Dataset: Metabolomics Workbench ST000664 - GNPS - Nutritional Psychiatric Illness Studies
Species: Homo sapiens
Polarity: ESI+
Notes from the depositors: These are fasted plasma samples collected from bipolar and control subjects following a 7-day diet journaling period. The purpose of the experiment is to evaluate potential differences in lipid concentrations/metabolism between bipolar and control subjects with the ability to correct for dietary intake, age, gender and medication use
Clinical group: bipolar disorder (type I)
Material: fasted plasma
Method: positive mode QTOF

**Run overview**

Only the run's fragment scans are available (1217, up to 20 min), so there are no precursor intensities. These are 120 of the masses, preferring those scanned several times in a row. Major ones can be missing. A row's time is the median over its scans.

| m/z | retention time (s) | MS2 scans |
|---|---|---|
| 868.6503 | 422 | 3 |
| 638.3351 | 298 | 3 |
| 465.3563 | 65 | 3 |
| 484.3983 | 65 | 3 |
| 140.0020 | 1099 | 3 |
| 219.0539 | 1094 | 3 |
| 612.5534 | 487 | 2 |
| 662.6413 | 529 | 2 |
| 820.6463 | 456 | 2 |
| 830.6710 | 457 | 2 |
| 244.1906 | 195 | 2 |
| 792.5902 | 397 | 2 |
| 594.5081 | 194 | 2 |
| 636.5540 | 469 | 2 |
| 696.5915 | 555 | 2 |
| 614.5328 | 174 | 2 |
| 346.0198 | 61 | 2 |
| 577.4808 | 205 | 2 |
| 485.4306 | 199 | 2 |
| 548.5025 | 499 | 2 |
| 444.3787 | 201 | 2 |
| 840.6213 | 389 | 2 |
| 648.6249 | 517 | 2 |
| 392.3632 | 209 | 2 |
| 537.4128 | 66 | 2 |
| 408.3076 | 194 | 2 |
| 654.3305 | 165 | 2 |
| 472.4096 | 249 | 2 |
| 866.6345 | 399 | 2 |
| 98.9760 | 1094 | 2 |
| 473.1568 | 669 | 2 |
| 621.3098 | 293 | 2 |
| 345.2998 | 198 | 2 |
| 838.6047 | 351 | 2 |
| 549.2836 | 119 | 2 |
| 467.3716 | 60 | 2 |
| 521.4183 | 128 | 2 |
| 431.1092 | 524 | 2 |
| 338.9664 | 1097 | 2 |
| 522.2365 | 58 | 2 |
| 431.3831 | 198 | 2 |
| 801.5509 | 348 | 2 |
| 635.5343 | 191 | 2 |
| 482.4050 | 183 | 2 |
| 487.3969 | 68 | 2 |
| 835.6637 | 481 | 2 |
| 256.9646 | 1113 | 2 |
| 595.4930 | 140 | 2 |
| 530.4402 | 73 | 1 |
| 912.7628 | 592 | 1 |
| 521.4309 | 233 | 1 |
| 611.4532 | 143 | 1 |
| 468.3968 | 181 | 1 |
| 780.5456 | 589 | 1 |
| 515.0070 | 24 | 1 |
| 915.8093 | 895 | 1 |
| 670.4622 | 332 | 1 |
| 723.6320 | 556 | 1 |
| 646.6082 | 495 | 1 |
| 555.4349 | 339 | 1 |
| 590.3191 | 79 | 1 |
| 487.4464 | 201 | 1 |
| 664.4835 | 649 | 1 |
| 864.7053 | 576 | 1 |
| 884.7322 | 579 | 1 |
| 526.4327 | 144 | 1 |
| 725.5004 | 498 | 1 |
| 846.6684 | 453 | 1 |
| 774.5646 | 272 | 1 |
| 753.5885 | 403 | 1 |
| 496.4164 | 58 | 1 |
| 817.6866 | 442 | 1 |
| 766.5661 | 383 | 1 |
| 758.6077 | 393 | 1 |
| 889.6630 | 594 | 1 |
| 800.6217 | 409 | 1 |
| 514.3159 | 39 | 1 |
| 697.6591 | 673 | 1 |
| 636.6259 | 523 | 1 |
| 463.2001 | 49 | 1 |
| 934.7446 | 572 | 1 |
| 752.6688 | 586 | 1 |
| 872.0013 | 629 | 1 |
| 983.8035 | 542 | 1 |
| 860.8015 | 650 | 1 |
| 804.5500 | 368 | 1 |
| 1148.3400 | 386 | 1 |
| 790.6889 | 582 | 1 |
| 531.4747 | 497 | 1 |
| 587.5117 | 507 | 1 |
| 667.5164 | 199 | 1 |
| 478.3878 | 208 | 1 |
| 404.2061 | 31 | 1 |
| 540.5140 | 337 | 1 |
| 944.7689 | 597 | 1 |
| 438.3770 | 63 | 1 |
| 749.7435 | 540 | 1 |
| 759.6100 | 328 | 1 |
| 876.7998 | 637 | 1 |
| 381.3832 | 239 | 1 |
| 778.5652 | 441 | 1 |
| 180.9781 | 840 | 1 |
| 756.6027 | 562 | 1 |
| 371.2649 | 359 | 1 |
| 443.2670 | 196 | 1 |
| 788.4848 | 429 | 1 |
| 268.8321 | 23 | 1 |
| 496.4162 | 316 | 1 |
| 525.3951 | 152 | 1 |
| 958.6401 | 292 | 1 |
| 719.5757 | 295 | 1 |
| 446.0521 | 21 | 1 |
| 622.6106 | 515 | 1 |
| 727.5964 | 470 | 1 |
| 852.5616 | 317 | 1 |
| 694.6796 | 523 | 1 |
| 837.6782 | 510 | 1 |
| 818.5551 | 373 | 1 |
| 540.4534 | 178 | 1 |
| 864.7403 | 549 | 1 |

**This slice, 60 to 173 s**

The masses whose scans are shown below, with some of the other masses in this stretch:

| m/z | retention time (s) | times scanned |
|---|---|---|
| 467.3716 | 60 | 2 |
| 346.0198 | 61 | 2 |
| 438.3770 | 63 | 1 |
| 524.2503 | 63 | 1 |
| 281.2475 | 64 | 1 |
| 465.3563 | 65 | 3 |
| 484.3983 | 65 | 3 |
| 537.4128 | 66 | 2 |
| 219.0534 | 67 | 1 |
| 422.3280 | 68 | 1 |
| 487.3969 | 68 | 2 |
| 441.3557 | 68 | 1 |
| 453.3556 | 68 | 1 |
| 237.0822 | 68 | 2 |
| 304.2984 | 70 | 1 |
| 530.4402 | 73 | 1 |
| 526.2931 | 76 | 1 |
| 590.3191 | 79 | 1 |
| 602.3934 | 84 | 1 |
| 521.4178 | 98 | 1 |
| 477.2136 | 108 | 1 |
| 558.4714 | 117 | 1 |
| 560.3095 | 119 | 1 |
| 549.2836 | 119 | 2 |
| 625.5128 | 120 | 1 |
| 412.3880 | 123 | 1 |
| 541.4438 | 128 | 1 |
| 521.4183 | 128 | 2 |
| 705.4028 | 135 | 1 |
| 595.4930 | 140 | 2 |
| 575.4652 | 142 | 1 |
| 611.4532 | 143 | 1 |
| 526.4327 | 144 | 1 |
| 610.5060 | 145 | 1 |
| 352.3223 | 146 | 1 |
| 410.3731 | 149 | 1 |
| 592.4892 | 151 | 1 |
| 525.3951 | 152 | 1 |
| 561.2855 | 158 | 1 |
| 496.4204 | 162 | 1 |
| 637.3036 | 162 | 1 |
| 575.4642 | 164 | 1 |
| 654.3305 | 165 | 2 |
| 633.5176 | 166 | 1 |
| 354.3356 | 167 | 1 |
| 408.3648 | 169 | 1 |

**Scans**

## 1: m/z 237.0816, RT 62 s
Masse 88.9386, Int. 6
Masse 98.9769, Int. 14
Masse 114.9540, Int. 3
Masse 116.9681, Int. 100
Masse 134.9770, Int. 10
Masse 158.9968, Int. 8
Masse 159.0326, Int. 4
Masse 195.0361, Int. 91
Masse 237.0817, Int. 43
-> Likely inorganic or metal-containing ion. Confidence 0.93.

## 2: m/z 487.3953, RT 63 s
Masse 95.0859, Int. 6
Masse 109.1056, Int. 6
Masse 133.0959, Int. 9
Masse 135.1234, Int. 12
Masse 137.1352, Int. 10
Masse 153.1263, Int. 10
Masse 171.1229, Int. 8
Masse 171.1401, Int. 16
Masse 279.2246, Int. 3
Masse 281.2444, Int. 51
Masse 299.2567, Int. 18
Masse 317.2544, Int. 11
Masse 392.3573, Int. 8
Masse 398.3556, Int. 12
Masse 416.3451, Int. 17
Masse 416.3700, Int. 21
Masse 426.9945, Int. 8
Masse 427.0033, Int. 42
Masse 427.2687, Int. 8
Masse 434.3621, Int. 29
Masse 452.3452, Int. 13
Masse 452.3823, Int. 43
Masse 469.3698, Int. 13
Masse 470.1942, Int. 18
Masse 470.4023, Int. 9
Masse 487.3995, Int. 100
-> Ion formula probably C28H55O6+. A better scan would help confirm this.

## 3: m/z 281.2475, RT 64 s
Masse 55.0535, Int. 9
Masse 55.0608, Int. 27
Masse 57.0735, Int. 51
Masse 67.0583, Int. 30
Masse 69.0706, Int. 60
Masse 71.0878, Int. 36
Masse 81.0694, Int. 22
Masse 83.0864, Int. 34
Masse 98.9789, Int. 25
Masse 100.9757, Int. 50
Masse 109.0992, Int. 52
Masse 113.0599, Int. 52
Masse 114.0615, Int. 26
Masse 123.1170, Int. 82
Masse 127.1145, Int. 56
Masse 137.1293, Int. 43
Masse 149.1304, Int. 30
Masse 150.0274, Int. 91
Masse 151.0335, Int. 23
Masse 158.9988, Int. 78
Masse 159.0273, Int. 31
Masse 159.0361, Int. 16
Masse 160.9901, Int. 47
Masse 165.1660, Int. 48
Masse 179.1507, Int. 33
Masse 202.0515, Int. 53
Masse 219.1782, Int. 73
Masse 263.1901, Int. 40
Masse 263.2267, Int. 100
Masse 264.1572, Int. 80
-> Fragments with one fitting formula: 123.1170 C9H15+, 83.0864 C6H11+, 69.0706 C5H9+, 55.0535 C4H7+. No confident formula. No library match.

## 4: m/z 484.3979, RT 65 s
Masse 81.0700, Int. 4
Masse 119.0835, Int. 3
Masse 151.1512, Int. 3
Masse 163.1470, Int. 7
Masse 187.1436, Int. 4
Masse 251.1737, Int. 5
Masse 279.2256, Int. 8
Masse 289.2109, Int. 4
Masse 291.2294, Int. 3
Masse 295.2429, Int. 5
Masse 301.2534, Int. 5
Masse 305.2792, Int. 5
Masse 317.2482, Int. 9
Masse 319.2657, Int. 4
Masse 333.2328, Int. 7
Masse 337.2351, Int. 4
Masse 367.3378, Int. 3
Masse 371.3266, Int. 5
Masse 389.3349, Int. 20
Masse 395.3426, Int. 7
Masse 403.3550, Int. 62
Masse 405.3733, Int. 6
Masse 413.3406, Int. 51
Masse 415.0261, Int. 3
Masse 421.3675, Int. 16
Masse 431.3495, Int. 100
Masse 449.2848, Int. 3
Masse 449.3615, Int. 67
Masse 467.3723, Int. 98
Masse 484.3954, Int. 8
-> Ion formula probably C28H54NO5+. Confidence 0.69.
Fragment ions:
m/z 484.3954 C28H54NO5+ (precursor)
m/z 467.3723 C28H51O5+ (loss of NH3)
m/z 449.3615 C28H49O4+ (loss of H2O + NH3)
m/z 431.3495 C28H47O3+ (loss of 2 H2O + NH3)
m/z 421.3675 C27H49O3+ (loss of CH5NO2)
m/z 413.3406 C28H45O2+
m/z 405.3733 C27H49O2+ (loss of CH5NO3)
m/z 403.3550 C27H47O2+

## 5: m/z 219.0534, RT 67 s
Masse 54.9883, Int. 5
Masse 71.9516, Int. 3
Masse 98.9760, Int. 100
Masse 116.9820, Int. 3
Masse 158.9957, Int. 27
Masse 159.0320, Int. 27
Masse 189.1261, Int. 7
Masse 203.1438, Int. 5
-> Likely metal adduct ion. Confidence 0.60.

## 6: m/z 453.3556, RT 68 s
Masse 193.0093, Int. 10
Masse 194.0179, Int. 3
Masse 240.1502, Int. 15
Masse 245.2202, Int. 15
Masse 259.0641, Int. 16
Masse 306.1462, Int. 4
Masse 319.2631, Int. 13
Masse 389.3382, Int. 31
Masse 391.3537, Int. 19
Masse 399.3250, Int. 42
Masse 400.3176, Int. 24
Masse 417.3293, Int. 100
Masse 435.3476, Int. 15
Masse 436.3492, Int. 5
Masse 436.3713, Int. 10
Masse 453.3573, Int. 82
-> Ion formula probably C27H49O5+.

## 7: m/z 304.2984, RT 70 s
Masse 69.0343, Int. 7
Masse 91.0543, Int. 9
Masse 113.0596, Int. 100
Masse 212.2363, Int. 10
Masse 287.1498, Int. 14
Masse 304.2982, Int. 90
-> Fragments with one fitting formula: 91.0543 C7H7+, 69.0343 C4H5O+. No confident formula. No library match.

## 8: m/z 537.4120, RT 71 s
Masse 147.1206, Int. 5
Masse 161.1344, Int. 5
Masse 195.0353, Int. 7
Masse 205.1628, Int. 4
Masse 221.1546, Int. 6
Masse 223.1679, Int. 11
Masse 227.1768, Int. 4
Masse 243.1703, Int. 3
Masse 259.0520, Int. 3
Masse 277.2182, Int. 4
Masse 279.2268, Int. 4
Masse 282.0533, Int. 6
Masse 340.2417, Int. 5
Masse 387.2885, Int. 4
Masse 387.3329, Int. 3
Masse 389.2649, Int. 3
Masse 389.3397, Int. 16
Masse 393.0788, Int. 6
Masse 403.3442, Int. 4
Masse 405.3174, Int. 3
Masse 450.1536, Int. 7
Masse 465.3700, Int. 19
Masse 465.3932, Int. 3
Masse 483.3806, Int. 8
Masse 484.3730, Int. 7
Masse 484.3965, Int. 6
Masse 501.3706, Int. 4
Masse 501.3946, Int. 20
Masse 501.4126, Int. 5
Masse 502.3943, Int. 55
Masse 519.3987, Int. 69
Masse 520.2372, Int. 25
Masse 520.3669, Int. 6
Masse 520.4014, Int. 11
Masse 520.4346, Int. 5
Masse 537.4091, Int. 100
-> Precursor loses 2 H2O to 501.3946, 3 H2O to 483.3806. No confident formula. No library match.

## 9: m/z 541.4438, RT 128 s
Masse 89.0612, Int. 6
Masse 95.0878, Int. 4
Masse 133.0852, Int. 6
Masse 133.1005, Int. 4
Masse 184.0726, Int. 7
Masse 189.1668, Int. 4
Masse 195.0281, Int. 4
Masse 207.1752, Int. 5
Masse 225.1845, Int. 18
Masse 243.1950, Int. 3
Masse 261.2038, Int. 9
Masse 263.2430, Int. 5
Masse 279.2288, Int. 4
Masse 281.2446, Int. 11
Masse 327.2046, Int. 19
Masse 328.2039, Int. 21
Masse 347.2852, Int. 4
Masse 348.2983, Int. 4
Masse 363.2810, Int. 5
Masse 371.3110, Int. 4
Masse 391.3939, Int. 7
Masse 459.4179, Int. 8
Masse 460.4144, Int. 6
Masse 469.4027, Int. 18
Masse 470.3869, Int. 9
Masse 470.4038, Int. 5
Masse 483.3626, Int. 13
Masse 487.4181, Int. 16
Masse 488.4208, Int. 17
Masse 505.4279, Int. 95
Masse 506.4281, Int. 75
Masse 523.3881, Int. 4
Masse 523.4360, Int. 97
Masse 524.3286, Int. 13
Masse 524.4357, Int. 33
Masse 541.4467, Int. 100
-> Ion C32H61O6+, likely [M+H]+ of C32H60O6; structure open. Confidence 0.92.
Fragment ions:
m/z 541.4467 C32H61O6+ (precursor)
m/z 523.4360 C32H59O5+ (loss of H2O)
m/z 505.4279 C32H57O4+ (loss of 2 H2O)
m/z 487.4181 C32H55O3+ (loss of 3 H2O)
m/z 469.4027 C32H53O2+
m/z 459.4179 C31H55O2+
m/z 391.3939 C27H51O+
m/z 225.1845 C14H25O2+
m/z 207.1752 C14H23O+

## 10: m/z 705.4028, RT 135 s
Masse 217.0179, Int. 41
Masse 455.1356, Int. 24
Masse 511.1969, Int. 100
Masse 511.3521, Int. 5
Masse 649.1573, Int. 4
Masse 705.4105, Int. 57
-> Candidate ion formulas, none certain: C33H62NaO14+ 0.19. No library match.

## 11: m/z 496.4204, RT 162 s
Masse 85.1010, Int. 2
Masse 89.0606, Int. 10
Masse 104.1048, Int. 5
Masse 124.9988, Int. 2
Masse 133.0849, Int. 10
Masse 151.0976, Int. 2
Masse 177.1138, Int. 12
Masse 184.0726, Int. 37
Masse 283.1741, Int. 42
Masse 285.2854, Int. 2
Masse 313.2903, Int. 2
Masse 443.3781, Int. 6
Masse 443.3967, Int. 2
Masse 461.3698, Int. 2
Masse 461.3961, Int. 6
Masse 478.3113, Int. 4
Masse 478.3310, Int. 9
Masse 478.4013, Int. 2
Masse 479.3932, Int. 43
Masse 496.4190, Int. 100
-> Precursor loses NH3 to 479.3932. Fragments with one fitting formula: 89.0606 C4H9O2+. No confident formula. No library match.

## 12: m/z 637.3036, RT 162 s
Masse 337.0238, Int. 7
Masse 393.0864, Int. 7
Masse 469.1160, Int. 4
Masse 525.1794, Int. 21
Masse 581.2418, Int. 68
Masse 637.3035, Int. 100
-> Ion formula probably C33H51O8P2+. This ion alone may not settle the call. Confidence 0.74.
Fragment ions:
m/z 637.3035 C33H51O8P2+ (precursor)
m/z 581.2418 C29H43O8P2+ (loss of C4H8)
m/z 525.1794 C25H35O8P2+
m/z 469.1160 C21H27O8P2+
m/z 393.0864 C15H23O8P2+

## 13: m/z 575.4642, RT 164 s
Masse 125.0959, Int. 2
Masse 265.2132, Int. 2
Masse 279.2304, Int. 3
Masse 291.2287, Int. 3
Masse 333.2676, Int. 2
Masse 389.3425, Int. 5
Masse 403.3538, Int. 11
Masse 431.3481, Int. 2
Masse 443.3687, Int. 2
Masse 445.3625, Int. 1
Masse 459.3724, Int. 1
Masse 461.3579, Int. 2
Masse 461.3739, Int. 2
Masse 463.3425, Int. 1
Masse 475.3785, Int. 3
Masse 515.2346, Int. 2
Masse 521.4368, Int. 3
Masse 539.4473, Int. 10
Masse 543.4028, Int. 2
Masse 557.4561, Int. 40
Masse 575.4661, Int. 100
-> Ion formula probably C36H63O5+. A better scan would help confirm this. Confidence 0.76.
Fragment ions:
m/z 575.4661 C36H63O5+ (precursor)
m/z 557.4561 C36H61O4+ (loss of H2O)
m/z 539.4473 C36H59O3+ (loss of 2 H2O)
m/z 521.4368 C36H57O2+ (loss of 3 H2O)
m/z 475.3785 C30H51O4+
m/z 389.3425 C26H45O2+
m/z 279.2304 C18H31O2+

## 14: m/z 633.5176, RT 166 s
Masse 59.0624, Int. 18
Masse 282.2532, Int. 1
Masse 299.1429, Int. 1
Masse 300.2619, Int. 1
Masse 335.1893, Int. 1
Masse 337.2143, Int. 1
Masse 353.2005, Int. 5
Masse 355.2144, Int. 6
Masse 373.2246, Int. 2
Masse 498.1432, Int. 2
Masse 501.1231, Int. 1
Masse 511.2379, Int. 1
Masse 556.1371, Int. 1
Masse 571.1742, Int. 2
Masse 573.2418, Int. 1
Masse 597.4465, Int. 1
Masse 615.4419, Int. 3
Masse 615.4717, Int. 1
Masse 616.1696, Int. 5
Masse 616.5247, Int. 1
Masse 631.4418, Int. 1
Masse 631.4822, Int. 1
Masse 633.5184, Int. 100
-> Ion formula probably C38H69N2O5+. This ion alone may not settle the call.

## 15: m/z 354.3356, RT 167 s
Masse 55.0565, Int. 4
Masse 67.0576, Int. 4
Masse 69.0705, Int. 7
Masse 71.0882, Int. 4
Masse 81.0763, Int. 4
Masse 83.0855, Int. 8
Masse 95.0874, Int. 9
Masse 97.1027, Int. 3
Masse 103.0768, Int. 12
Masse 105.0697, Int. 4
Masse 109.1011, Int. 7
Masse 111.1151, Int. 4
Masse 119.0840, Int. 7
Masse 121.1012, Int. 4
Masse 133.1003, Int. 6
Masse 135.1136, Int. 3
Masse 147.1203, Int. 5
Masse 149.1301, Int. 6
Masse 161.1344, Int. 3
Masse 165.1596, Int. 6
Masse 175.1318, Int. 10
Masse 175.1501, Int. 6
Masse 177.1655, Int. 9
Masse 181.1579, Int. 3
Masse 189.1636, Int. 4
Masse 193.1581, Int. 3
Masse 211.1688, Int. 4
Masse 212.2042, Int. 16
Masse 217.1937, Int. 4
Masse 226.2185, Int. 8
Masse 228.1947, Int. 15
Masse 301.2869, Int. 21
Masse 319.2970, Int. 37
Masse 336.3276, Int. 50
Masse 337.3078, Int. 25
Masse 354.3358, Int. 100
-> Composition C22H44NO2+; not identified further. A better scan would help confirm this.

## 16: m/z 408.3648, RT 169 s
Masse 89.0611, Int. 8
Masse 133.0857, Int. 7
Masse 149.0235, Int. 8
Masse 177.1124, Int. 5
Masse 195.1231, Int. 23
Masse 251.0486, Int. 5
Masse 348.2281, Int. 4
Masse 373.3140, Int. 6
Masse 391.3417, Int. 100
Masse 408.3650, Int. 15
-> [M+NH4]+ of C22H46O5; a weak lead is 2-[2-[2-(2-tetradecoxyethoxy)ethoxy]ethoxy]ethanol, CCCCCCCCCCCCCCOCCOCCOCCOCCO or something close to it. Confidence 0.60. Likely class: Organooxygen compounds.
Fragment ions:
m/z 408.3650 C22H50NO5+ (precursor)
m/z 391.3417 C22H47O5+ (loss of NH3)
m/z 195.1231 C8H19O5+

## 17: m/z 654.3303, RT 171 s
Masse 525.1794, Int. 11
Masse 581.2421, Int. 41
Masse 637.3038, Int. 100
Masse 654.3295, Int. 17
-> Tentatively CC(C)(C)c1ccc(OP2(=O)OCC3(CO2)COP(=O)(Oc2ccc(C(C)(C)C)cc2C(C)(C)C)OC3)c(C(C)(C)C)c1 (C33H50O8P2, [M+NH4]+). Confidence 0.63.
Chance of each structure for C33H50O8P2 [M+NH4]+:
CC(C)(C)c1ccc(OP2(=O)OCC3(CO2)COP(=O)(Oc2ccc(C(C)(C)C)cc2C(C)(C)C)OC3)c(C(C)(C)C)c1 (0.63)
none of these (0.37)
Fragment ions:
m/z 654.3295 C33H54NO8P2+ (precursor)
m/z 637.3038 C33H51O8P2+ (loss of NH3)
m/z 581.2421 C29H43O8P2+ (loss of C4H11N)
m/z 525.1794 C25H35O8P2+

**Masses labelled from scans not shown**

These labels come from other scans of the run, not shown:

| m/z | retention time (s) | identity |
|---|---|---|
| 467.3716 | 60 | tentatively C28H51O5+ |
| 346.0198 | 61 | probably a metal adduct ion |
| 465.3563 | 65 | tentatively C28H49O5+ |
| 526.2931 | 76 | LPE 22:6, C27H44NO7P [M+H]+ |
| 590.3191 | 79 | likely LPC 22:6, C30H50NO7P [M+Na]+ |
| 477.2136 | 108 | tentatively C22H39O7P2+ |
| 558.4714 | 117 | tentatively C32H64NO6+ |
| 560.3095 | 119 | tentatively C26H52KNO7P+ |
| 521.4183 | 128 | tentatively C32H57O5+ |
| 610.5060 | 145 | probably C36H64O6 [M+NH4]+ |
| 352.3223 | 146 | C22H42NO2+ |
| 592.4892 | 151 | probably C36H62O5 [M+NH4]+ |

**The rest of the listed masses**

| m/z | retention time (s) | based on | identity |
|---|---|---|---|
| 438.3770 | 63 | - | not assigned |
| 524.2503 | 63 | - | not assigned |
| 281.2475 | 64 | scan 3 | not assigned |
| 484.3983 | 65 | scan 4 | tentatively C28H54NO5+ |
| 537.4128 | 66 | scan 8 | not assigned |
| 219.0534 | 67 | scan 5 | probably a metal adduct ion |
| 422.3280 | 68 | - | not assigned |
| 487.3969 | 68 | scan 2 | tentatively C28H55O6+ |
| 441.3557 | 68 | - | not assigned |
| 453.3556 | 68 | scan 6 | tentatively C27H49O5+ |
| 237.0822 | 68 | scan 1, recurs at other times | probably an inorganic or metal-containing ion (perhaps background, or a peak's tail) |
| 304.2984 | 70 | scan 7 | not assigned |
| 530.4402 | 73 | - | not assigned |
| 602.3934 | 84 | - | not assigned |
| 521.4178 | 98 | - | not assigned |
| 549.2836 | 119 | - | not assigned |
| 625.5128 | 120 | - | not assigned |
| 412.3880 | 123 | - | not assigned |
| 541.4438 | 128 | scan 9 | probably C32H60O6 [M+H]+ |
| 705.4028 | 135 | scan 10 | not assigned |
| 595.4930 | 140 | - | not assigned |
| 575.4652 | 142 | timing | probably [M+H-H2O]+ of the molecule that gives 610.5060 (C36H64O6) |
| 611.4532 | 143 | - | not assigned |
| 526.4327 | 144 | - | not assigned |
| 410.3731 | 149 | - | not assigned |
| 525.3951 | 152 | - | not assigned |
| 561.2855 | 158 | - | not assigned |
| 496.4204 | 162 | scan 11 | not assigned |
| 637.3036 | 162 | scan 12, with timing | probably [M+H]+ of the molecule that gives 654.3305 (C33H50O8P2), usually a lab contaminant |
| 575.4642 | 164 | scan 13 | tentatively C36H63O5+ |
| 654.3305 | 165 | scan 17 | tentatively CC(C)(C)c1ccc(OP2(=O)OCC3(CO2)COP(=O)(Oc2ccc(C(C)(C)C)cc2C(C)(C)C)OC3)c(C(C)(C)C)c1, C33H50O8P2 [M+NH4]+, usually a lab contaminant |
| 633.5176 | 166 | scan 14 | tentatively C38H69N2O5+ |
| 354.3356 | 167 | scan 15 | probably C22H44NO2+ |
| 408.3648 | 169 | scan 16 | tentatively 2-[2-[2-(2-tetradecoxyethoxy)ethoxy]ethoxy]ethanol or an isomer, C22H46O5 [M+NH4]+, usually a lab contaminant |

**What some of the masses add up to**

- At 145 s, 2 masses probably come from one molecule, C36H64O6: 610.5060 [M+NH4]+ and 575.4652 [M+H-H2O]+.
- At 165 s, 2 masses probably come from one molecule, tentatively CC(C)(C)c1ccc(OP2(=O)OCC3(CO2)COP(=O)(Oc2ccc(C(C)(C)C)cc2C(C)(C)C)OC3)c(C(C)(C)C)c1 (C33H50O8P2), usually a lab contaminant: 654.3305 [M+NH4]+ and 637.3036 [M+H]+.